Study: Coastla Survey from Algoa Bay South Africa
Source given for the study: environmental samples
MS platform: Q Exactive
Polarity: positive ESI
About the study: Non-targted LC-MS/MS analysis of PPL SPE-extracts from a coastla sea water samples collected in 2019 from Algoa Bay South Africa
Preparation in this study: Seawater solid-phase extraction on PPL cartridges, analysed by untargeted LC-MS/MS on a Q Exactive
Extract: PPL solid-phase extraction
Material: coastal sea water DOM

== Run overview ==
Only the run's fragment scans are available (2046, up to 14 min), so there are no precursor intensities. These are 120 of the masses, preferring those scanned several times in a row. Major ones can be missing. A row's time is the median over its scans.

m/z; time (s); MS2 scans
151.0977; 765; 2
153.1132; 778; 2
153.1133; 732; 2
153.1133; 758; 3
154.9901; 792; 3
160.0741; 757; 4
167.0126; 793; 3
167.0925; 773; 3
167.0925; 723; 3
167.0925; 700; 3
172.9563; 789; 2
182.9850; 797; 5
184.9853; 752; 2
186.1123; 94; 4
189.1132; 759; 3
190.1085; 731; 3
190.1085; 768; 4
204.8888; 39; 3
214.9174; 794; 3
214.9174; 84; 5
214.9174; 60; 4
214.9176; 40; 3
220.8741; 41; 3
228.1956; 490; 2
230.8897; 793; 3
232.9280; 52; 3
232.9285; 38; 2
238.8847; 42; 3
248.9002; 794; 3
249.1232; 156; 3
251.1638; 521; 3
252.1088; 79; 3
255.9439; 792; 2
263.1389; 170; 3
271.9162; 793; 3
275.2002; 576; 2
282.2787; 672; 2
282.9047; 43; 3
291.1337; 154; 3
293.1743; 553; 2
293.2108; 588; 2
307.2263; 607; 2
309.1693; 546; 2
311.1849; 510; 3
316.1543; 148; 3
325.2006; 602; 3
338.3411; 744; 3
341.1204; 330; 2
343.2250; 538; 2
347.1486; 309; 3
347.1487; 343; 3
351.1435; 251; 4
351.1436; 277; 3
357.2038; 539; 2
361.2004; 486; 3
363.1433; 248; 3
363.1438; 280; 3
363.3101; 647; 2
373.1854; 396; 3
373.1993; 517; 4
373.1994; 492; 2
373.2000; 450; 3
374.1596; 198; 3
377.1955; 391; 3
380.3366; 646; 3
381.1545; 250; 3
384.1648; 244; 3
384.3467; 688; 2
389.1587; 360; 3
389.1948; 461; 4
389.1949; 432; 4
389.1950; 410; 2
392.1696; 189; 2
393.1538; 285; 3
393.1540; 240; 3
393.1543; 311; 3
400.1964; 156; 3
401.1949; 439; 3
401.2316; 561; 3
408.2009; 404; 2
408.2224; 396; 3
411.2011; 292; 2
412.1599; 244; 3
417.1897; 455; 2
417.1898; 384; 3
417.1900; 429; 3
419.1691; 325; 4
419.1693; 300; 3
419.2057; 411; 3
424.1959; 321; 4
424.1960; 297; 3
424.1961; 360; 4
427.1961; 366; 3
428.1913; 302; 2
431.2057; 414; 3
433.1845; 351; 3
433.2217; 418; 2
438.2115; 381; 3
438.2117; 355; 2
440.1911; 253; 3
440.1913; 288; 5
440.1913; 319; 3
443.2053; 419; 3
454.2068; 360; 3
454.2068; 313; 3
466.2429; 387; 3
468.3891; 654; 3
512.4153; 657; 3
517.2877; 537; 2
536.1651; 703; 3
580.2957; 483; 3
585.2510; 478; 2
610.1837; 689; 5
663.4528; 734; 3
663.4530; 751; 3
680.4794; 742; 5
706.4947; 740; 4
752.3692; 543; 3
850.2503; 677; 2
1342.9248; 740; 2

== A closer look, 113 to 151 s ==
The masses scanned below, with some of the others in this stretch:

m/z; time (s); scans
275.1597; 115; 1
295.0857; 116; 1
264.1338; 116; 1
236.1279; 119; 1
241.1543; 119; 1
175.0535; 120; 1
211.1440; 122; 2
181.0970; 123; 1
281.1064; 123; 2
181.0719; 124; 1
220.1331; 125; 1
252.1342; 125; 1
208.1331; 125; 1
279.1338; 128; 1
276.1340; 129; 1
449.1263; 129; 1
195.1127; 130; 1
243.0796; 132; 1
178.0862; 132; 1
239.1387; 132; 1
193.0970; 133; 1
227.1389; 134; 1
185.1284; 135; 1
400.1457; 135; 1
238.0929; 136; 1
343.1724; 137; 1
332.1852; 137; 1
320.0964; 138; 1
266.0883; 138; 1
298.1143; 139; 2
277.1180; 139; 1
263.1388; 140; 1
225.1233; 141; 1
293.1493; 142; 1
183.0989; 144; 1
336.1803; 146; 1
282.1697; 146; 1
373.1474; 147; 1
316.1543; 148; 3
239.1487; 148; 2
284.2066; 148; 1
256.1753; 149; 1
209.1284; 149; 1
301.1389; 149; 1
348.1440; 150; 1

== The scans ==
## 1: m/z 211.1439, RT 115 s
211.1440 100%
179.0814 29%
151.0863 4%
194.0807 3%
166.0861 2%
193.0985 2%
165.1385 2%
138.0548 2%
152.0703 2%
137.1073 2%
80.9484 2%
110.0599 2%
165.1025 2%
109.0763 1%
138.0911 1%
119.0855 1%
Best ion formula, uncertain: C11H19N2O2+.

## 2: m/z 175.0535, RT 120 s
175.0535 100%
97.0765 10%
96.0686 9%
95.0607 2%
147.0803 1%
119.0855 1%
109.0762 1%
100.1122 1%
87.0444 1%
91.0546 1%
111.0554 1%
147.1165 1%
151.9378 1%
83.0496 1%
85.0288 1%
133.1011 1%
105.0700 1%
C6H11N2O2S+; most likely C6H10N2O2S as [M+H]+. No structure assigned.
Assigned peaks: 175.0535 = precursor | 111.0554 = C5H7N2O+ loss of CH4OS | 109.0762 = C6H9N2+ loss of H2O2S | 97.0765 = C5H9N2+ loss of CH2O2S | 95.0607 = C5H7N2+ loss of CH4O2S | 87.0444 = C4H7O2+ loss of C2H4N2S | 85.0288 = C4H5O2+ loss of C2H6N2S | 83.0496 = C5H7O+ loss of CH4N2OS

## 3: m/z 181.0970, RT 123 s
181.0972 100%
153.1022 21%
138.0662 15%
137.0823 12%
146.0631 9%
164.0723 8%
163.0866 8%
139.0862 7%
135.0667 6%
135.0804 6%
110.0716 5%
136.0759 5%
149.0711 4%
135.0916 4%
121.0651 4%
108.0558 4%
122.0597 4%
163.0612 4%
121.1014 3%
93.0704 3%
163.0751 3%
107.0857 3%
Ion formula C9H13N2O2+; adduct and structure open.

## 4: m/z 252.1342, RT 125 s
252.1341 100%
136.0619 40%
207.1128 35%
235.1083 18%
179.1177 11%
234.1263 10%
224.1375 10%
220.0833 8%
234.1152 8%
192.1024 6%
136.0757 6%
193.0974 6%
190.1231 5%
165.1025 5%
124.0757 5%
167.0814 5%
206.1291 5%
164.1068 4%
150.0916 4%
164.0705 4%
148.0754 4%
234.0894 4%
Best ion formula, uncertain: C12H18N3O3+. This ion alone may not settle the call.
Assigned peaks: 252.1341 = precursor | 235.1083 = C12H15N2O3+ loss of NH3 | 207.1128 = C11H15N2O2+ loss of CH3NO | 206.1291 = C11H16N3O+ loss of CH2O2 | 193.0974 = C10H13N2O2+ loss of C2H5NO | 192.1024 = C11H14NO2+ loss of CH4N2O | 179.1177 = C10H15N2O+ loss of C2H3NO2 | 167.0814 = C8H11N2O2+ loss of C4H7NO | 165.1025 = C9H13N2O+ loss of C3H5NO2 | 164.1068 = C10H14NO+ loss of C2H4N2O2 | 164.0705 = C9H10NO2+ loss of C3H8N2O | 150.0916 = C9H12NO+ loss of C3H6N2O2 | 148.0754 = C9H10NO+ loss of C3H8N2O2 | 136.0757 = C8H10NO+ loss of C4H8N2O2 | 124.0757 = C7H10NO+ loss of C5H8N2O2

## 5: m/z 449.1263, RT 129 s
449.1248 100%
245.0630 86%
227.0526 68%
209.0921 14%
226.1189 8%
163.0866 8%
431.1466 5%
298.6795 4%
C16H26NaO13+; most likely C16H26O13 as [M+Na]+. No structure assigned.
Assigned peaks: 449.1248 = precursor | 245.0630 = C8H14NaO7+ | 227.0526 = C8H12NaO6+
Candidates for C16H26O13 [M+Na]+, with the chance of each: CC(=O)OCC1OC(OC2(CO)OC(CO)C(O)C2OC(C)=O)C(O)C(O)C1O: 15% | CC(=O)OCC1OC(OC2(CO)OC(CO)C(OC(C)=O)C2O)C(O)C(O)C1O: 10% | 6',6''-diacetyl-beta-sophorose, CC(=O)OCC1OC(OC2C(O)OC(COC(C)=O)C(O)C2O)C(O)C(O)C1O: 4% | CC(=O)OCC1OC(CO)(OC2OC(CO)C(O)C(OC(C)=O)C2O)C(O)C1O: 4% | none of these: 67%

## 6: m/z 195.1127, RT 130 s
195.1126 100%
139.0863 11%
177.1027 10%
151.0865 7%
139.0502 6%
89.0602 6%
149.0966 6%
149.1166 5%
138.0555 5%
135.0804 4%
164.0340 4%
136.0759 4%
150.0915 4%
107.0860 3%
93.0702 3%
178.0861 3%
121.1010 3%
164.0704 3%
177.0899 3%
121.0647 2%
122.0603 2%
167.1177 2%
Ion formula C10H15N2O2+; adduct and structure open.
Assigned peaks: 195.1126 = precursor | 178.0861 = C10H12NO2+ loss of NH3 | 177.1027 = C10H13N2O+ loss of H2O | 167.1177 = C9H15N2O+ loss of CO | 164.0704 = C9H10NO2+ loss of CH5N | 151.0865 = C8H11N2O+ loss of C2H4O | 150.0915 = C9H12NO+ loss of CH3NO | 139.0863 = C7H11N2O+ loss of C3H4O | 139.0502 = C6H7N2O2+ loss of C4H8 | 138.0555 = C7H8NO2+ loss of C3H7N | 136.0759 = C8H10NO+ loss of C2H5NO | 122.0603 = C7H8NO+ loss of C3H7NO | 121.1010 = C9H13+ loss of CH2N2O2 | 121.0647 = C8H9O+ loss of C2H6N2O | 107.0860 = C8H11+ loss of C2H4N2O2 | 93.0702 = C7H9+ loss of C3H6N2O2

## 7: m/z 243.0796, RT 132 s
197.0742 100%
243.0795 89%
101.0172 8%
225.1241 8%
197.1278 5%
C10H15N2O3S+; most likely C10H14N2O3S as [M+H]+. No structure assigned.
Assigned peaks: 243.0795 = precursor | 197.0742 = C9H13N2OS+ loss of CH2O2 | 101.0172 = C3H5N2S+ loss of C7H10O3
Candidates for C10H14N2O3S [M+H]+, with the chance of each: alpha-Dehydrobiotin, O=C(O)C=CCCC1SCC2NC(=O)NC21: 13% | none of these: 87%

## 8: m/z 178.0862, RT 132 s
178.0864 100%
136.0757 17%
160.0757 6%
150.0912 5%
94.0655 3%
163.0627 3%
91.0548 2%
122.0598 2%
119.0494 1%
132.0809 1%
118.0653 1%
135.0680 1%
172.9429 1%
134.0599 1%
Ion formula C10H12NO2+; adduct and structure open.
Assigned peaks: 178.0864 = precursor | 163.0627 = C9H9NO2+• | 160.0757 = C10H10NO+ loss of H2O | 150.0912 = C9H12NO+ loss of CO | 136.0757 = C8H10NO+ loss of C2H2O | 134.0599 = C8H8NO+ loss of C2H4O | 132.0809 = C9H10N+ loss of CH2O2 | 122.0598 = C7H8NO+ loss of C3H4O | 119.0494 = C8H7O+ loss of C2H5NO | 118.0653 = C8H8N+ loss of C2H4O2 | 94.0655 = C6H8N+ loss of C4H4O2 | 91.0548 = C7H7+ loss of C3H5NO2

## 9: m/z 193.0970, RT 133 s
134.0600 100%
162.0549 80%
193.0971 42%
Ion formula C10H13N2O2+; adduct and structure open.
Assigned peaks: 193.0971 = precursor | 162.0549 = C9H8NO2+ loss of CH5N | 134.0600 = C8H8NO+ loss of C2H5NO

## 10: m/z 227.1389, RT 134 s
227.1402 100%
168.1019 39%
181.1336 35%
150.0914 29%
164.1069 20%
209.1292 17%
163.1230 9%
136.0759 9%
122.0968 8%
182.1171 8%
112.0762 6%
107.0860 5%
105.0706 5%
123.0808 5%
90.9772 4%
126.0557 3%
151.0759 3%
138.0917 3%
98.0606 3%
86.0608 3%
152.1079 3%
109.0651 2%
C11H19N2O3+; most likely C11H18N2O3 as [M+H]+. No structure assigned.
Assigned peaks: 227.1402 = precursor | 209.1292 = C11H17N2O2+ loss of H2O | 182.1171 = C10H16NO2+ loss of CH3NO | 181.1336 = C10H17N2O+ loss of CH2O2 | 168.1019 = C9H14NO2+ loss of C2H5NO | 164.1069 = C10H14NO+ loss of CH5NO2 | 163.1230 = C10H15N2+ loss of CH2O2 + H2O | 152.1079 = C9H14NO+ loss of C2H5NO2 | 151.0759 = C9H11O2+ loss of C2H8N2O | 150.0914 = C9H12NO+ loss of C2H7NO2 | 138.0917 = C8H12NO+ loss of C3H7NO2 | 136.0759 = C8H10NO+ loss of C3H9NO2 | 126.0557 = C6H8NO2+ loss of C5H11NO | 123.0808 = C8H11O+ loss of C3H8N2O2 | 122.0968 = C8H12N+ loss of C3H7NO3 | 112.0762 = C6H10NO+ loss of C5H9NO2 | 109.0651 = C7H9O+ loss of C4H10N2O2 | 107.0860 = C8H11+ loss of C3H8N2O3 | 105.0706 = C8H9+ loss of C3H10N2O3 | 98.0606 = C5H8NO+ loss of C6H11NO2 | 86.0608 = C4H8NO+ loss of C7H11NO2

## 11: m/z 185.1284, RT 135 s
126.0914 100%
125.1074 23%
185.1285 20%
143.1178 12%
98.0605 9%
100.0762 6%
Ion formula C9H17N2O2+; adduct and structure open. Likely class: Pyrrolidines.
Assigned peaks: 185.1285 = precursor | 143.1178 = C7H15N2O+ loss of C2H2O | 126.0914 = C7H12NO+ loss of C2H5NO | 125.1074 = C7H13N2+ loss of C2H4O2 | 100.0762 = C5H10NO+ loss of C4H7NO | 98.0605 = C5H8NO+ loss of C4H9NO

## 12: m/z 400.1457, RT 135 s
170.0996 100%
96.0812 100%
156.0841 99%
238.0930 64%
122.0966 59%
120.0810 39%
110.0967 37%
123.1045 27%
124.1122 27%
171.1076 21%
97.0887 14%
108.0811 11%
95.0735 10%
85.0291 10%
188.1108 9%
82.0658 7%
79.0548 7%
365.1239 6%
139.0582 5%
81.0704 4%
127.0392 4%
C15H30NO7S2+; most likely C15H29NO7S2 as [M+H]+. No structure assigned.
Assigned peaks: 188.1108 = C9H18NOS+ | 170.0996 = C9H16NS+ | 156.0841 = C8H14NS+ | 139.0582 = C8H11S+ | 127.0392 = C6H7O3+ | 124.1122 = C8H14N+ | 122.0966 = C8H12N+ | 120.0810 = C8H10N+ | 110.0967 = C7H12N+ | 108.0811 = C7H10N+ | 96.0812 = C6H10N+ | 85.0291 = C4H5O2+ | 82.0658 = C5H8N+ | 81.0704 = C6H9+ | 79.0548 = C6H7+
Candidates for C15H29NO7S2 [M+H]+, with the chance of each: C[S+]([O-])CCCCCCCC(=NO)SC1OC(CO)C(O)C(O)C1O (in silico): 14% | none of these: 86%

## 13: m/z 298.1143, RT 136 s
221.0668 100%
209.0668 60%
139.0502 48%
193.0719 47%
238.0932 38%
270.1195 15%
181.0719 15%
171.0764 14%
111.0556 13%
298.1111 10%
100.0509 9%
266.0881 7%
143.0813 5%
Ion formula C11H16N5O5+; adduct and structure open.
Assigned peaks: 270.1195 = C10H16N5O4+ loss of CO | 266.0881 = C10H12N5O4+ loss of CH4O | 238.0932 = C9H12N5O3+ loss of C2H4O2 | 221.0668 = C9H9N4O3+ loss of C2H7NO2 | 209.0668 = C8H9N4O3+ loss of C3H7NO2 | 193.0719 = C8H9N4O2+ loss of C3H7NO3 | 181.0719 = C7H9N4O2+ loss of C4H7NO3 | 171.0764 = C7H11N2O3+ loss of C4H5N3O2 | 143.0813 = C6H11N2O2+ loss of C5H5N3O3 | 139.0502 = C6H7N2O2+ loss of C5H9N3O3 | 111.0556 = C5H7N2O+ loss of C6H9N3O4 | 100.0509 = C3H6N3O+ loss of C8H10N2O4

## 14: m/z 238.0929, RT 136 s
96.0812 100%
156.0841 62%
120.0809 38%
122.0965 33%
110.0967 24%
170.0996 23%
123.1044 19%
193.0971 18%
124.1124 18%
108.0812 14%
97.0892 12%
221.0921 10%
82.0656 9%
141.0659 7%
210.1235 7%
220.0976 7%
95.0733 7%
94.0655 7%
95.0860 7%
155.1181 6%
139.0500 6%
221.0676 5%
C9H12N5O3+; most likely C9H11N5O3 as [M+H]+. No structure assigned. This scan alone may not settle the call.
Assigned peaks: 221.0676 = C9H9N4O3+ loss of NH3 | 193.0971 = C8H11N5O+• | 141.0659 = C6H9N2O2+ loss of C3H3N3O | 139.0500 = C6H7N2O2+ loss of C3H5N3O | 110.0967 = C7H12N+ loss of C2N4O3 | 108.0812 = C7H10N+ loss of C2H2N4O3 | 96.0812 = C6H10N+ loss of C3H2N4O3 | 94.0655 = C6H8N+ loss of C3H4N4O3 | 82.0656 = C5H8N+ loss of C4H4N4O3
Candidates for C9H11N5O3 [M+H]+, with the chance of each: CC(=O)C(=O)C1=CNC2=NC(N)NC(=O)C2N1: 20% | CC(=O)C(=O)Nc1nc2c(c(=O)[nH]1)NCCN2: 4% | none of these: 76%

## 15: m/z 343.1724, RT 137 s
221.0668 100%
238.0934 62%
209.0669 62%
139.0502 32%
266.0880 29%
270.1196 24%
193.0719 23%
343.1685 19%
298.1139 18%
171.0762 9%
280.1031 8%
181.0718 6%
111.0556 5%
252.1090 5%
Small ions: 171.0762 C7H11N2O3+, 139.0502 C6H7N2O2+, 111.0556 C5H7N2O+. No formula scored well. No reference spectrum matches.

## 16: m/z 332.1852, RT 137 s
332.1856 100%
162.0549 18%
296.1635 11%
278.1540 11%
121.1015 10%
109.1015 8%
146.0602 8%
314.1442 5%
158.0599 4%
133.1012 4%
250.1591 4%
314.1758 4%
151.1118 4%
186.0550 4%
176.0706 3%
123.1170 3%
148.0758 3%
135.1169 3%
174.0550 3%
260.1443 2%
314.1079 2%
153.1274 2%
Ion formula C19H26NO4+; adduct and structure open.
Assigned peaks: 332.1856 = precursor | 314.1758 = C19H24NO3+ loss of H2O | 278.1540 = C19H20NO+ loss of 3 H2O | 260.1443 = C19H18N+ | 250.1591 = C18H20N+ | 186.0550 = C11H8NO2+ loss of C8H18O2 | 176.0706 = C10H10NO2+ loss of C9H16O2 | 174.0550 = C10H8NO2+ loss of C9H18O2 | 162.0549 = C9H8NO2+ loss of C10H18O2 | 158.0599 = C10H8NO+ loss of C9H18O3 | 153.1274 = C10H17O+ loss of C9H9NO3 | 151.1118 = C10H15O+ loss of C9H11NO3 | 148.0758 = C9H10NO+ loss of C10H16O3 | 146.0602 = C9H8NO+ loss of C10H18O3 | 135.1169 = C10H15+ loss of C9H11NO4 | 133.1012 = C10H13+ loss of C9H13NO4 | 123.1170 = C9H15+ | 121.1015 = C9H13+ | 109.1015 = C8H13+

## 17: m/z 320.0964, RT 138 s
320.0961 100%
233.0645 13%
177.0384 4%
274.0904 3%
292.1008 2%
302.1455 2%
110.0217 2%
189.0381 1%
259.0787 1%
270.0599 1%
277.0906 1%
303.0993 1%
C11H15N5NaO5+; most likely C11H15N5O5 as [M+Na]+. No structure assigned. This ion alone may not settle the call.
Assigned peaks: 320.0961 = precursor | 277.0906 = C10H14N4NaO4+ loss of HNCO | 233.0645 = C8H10N4NaO3+ loss of C3H5NO2 | 189.0381 = C6H6N4NaO2+ loss of C5H9NO3 | 177.0384 = C5H6N4NaO2+ loss of C6H9NO3 | 110.0217 = C3H5NNaO2+

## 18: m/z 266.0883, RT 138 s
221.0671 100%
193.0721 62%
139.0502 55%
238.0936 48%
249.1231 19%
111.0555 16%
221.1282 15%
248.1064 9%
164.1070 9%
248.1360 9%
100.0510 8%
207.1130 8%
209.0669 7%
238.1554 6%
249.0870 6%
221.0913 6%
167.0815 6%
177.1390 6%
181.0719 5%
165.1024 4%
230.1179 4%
C10H12N5O4+; most likely C10H11N5O4 as [M+H]+. No structure assigned.
Assigned peaks: 238.0936 = C9H12N5O3+ loss of CO | 221.0671 = C9H9N4O3+ loss of CH3NO | 209.0669 = C8H9N4O3+ loss of C2H3NO | 193.0721 = C8H9N4O2+ loss of C2H3NO2 | 181.0719 = C7H9N4O2+ loss of C3H3NO2 | 167.0815 = C8H11N2O2+ loss of C2HN3O2 | 139.0502 = C6H7N2O2+ loss of C4H5N3O2 | 111.0555 = C5H7N2O+ loss of C5H5N3O3 | 100.0510 = C3H6N3O+ loss of C7H6N2O3

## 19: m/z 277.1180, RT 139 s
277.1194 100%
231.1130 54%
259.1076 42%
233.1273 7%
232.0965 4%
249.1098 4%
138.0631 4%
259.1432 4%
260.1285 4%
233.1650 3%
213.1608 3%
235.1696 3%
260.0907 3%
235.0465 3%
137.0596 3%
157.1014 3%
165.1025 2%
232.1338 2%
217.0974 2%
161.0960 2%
Ion formula C14H17N2O4+; adduct and structure open.
Assigned peaks: 277.1194 = precursor | 259.1076 = C14H15N2O3+ loss of H2O | 232.0965 = C13H14NO3+ loss of CH3NO | 231.1130 = C13H15N2O2+ loss of CH2O2 | 217.0974 = C12H13N2O2+ loss of C2H4O2 | 165.1025 = C9H13N2O+ loss of C5H4O3 | 161.0960 = C11H13O+ loss of C3H4N2O3 | 157.1014 = C12H13+ loss of C2H4N2O4 | 137.0596 = C8H9O2+ loss of C6H8N2O2

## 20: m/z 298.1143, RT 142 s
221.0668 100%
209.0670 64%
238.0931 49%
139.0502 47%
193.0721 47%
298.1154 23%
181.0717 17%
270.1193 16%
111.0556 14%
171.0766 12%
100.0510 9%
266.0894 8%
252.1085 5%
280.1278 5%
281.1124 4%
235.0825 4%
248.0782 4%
Appears at about the same time as scan 17, and the two masses fit one molecule, C11H15N5O5, as [M+Na]+ there and [M+H]+ here. So this ion is probably C11H16N5O5+.
Assigned peaks: 298.1154 = precursor | 270.1193 = C10H16N5O4+ loss of CO | 266.0894 = C10H12N5O4+ loss of CH4O | 248.0782 = C10H10N5O3+ | 238.0931 = C9H12N5O3+ loss of C2H4O2 | 235.0825 = C10H11N4O3+ loss of CH5NO2 | 221.0668 = C9H9N4O3+ loss of C2H7NO2 | 209.0670 = C8H9N4O3+ loss of C3H7NO2 | 193.0721 = C8H9N4O2+ loss of C3H7NO3 | 181.0717 = C7H9N4O2+ loss of C4H7NO3 | 171.0766 = C7H11N2O3+ loss of C4H5N3O2 | 139.0502 = C6H7N2O2+ loss of C5H9N3O3 | 111.0556 = C5H7N2O+ loss of C6H9N3O4 | 100.0510 = C3H6N3O+ loss of C8H10N2O4

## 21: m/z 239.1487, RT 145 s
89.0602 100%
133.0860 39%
Ion formula C10H23O6+; adduct and structure open. Likely class: Organooxygen compounds. May be an in-source fragment.
Assigned peaks: 133.0860 = C6H13O3+ loss of C4H10O3 | 89.0602 = C4H9O2+ loss of C6H14O4

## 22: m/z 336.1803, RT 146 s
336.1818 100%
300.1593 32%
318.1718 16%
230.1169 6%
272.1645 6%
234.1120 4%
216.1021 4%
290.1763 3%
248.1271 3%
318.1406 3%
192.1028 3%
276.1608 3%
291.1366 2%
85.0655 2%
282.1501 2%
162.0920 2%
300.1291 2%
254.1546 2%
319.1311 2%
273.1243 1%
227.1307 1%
C18H26NO5+; most likely C18H25NO5 as [M+H]+. No structure assigned.
Assigned peaks: 336.1818 = precursor | 300.1593 = C18H22NO3+ loss of 2 H2O | 290.1763 = C17H24NO3+ loss of CH2O2 | 282.1501 = C18H20NO2+ loss of 3 H2O | 276.1608 = C16H22NO3+ loss of C2H4O2 | 272.1645 = C17H22NO2+ loss of CH2O2 + H2O | 254.1546 = C17H20NO+ | 234.1120 = C13H16NO3+ loss of C5H10O2 | 216.1021 = C13H14NO2+ loss of C5H12O3 | 192.1028 = C11H14NO2+ loss of C7H12O3 | 162.0920 = C10H12NO+ loss of C8H14O4 | 85.0655 = C5H9O+

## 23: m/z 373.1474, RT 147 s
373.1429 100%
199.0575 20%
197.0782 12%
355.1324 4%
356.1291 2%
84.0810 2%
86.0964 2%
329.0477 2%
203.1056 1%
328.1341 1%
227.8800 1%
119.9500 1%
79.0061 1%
Small ions: 86.0964 C5H12N+, 84.0810 C5H10N+. No formula scored well. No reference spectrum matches.

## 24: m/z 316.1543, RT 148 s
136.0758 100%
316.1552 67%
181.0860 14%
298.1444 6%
Ion formula C18H22NO4+; adduct and structure open.
Assigned peaks: 316.1552 = precursor | 298.1444 = C18H20NO3+ loss of H2O | 181.0860 = C10H13O3+ loss of C8H9NO | 136.0758 = C8H10NO+ loss of C10H12O3

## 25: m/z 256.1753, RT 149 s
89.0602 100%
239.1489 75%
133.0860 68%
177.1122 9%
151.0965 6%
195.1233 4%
C10H22O6, seen as [M+NH4]+; assigned to pentaethylene glycol, OCCOCCOCCOCCOCCO. Likely class: Organooxygen compounds.
Assigned peaks: 239.1489 = C10H23O6+ loss of NH3 | 195.1233 = C8H19O5+ loss of C2H7NO | 177.1122 = C8H17O4+ | 151.0965 = C6H15O4+ loss of C4H11NO2 | 133.0860 = C6H13O3+ | 89.0602 = C4H9O2+
Candidates for C10H22O6 [M+NH4]+, with the chance of each: pentaethylene glycol, OCCOCCOCCOCCOCCO: 91% | none of these: 9%

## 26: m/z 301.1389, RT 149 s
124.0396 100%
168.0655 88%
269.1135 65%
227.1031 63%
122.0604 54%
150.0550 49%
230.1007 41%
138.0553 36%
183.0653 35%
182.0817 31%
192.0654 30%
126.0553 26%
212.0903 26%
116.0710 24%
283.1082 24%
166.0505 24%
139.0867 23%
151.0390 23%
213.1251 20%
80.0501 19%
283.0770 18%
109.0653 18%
C13H21N2O6+; most likely C13H20N2O6 as [M+H]+. No structure assigned.
Assigned peaks: 269.1135 = C12H17N2O5+ loss of CH4O | 227.1031 = C10H15N2O4+ loss of C3H6O2 | 192.0654 = C10H10NO3+ | 183.0653 = C9H11O4+ loss of C4H10N2O2 | 182.0817 = C9H12NO3+ loss of C4H9NO3 | 168.0655 = C8H10NO3+ loss of C5H11NO3 | 166.0505 = C8H8NO3+ loss of C5H13NO3 | 151.0390 = C8H7O3+ loss of C5H14N2O3 | 150.0550 = C8H8NO2+ loss of C5H13NO4 | 139.0867 = C7H11N2O+ loss of C6H10O5 | 138.0553 = C7H8NO2+ loss of C6H13NO4 | 126.0553 = C6H8NO2+ loss of C7H13NO4 | 124.0396 = C6H6NO2+ loss of C7H15NO4 | 122.0604 = C7H8NO+ loss of C6H13NO5 | 116.0710 = C5H10NO2+ loss of C8H11NO4 | 109.0653 = C7H9O+ loss of C6H12N2O5 | 80.0501 = C5H6N+

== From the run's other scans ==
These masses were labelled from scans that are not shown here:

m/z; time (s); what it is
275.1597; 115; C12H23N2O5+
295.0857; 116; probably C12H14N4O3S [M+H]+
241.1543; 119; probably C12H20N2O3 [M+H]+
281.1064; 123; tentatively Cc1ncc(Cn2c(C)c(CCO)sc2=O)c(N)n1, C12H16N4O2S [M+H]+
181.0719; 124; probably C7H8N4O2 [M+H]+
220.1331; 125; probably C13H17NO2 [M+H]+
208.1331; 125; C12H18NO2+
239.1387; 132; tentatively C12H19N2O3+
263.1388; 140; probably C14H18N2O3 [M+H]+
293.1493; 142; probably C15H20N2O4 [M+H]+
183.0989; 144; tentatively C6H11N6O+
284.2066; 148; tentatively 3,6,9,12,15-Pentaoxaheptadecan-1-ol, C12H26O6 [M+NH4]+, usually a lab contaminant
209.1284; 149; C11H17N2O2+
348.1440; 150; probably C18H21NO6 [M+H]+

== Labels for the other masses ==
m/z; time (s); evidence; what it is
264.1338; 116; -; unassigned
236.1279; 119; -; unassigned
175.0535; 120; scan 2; probably C6H10N2O2S [M+H]+
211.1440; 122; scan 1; tentatively C11H19N2O2+
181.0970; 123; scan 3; probably C9H13N2O2+
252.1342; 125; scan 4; tentatively C12H18N3O3+
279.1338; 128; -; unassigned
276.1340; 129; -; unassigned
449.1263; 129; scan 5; probably C16H26O13 [M+Na]+
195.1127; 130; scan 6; C10H15N2O2+
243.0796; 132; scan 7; probably C10H14N2O3S [M+H]+
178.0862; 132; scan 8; C10H12NO2+
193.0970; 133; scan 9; C10H13N2O2+
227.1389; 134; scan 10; probably C11H18N2O3 [M+H]+
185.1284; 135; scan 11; C9H17N2O2+
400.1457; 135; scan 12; probably C15H29NO7S2 [M+H]+
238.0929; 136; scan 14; probably C9H11N5O3 [M+H]+
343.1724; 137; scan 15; unassigned
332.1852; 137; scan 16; C19H26NO4+
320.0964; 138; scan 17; probably C11H15N5O5 [M+Na]+
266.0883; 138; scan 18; probably C10H11N5O4 [M+H]+
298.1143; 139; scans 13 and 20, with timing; probably [M+H]+ of the molecule that gives 320.0964 (C11H15N5O5)
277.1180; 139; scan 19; C14H17N2O4+
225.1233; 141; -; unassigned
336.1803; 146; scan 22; probably C18H25NO5 [M+H]+
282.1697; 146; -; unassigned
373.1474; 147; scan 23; unassigned
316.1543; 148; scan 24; C18H22NO4+
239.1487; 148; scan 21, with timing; probably [M+H]+ of the molecule that gives 256.1753 (pentaethylene glycol), usually a lab contaminant
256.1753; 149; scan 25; pentaethylene glycol, C10H22O6 [M+NH4]+, usually a lab contaminant
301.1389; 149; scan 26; probably C13H20N2O6 [M+H]+

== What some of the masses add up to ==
- At 138 s, 2 masses probably come from one molecule, C11H15N5O5: 320.0964 [M+Na]+ and 298.1143 [M+H]+.
- At 149 s, 2 masses probably come from one molecule, pentaethylene glycol (C10H22O6), usually a lab contaminant: 256.1753 [M+NH4]+ and 239.1487 [M+H]+.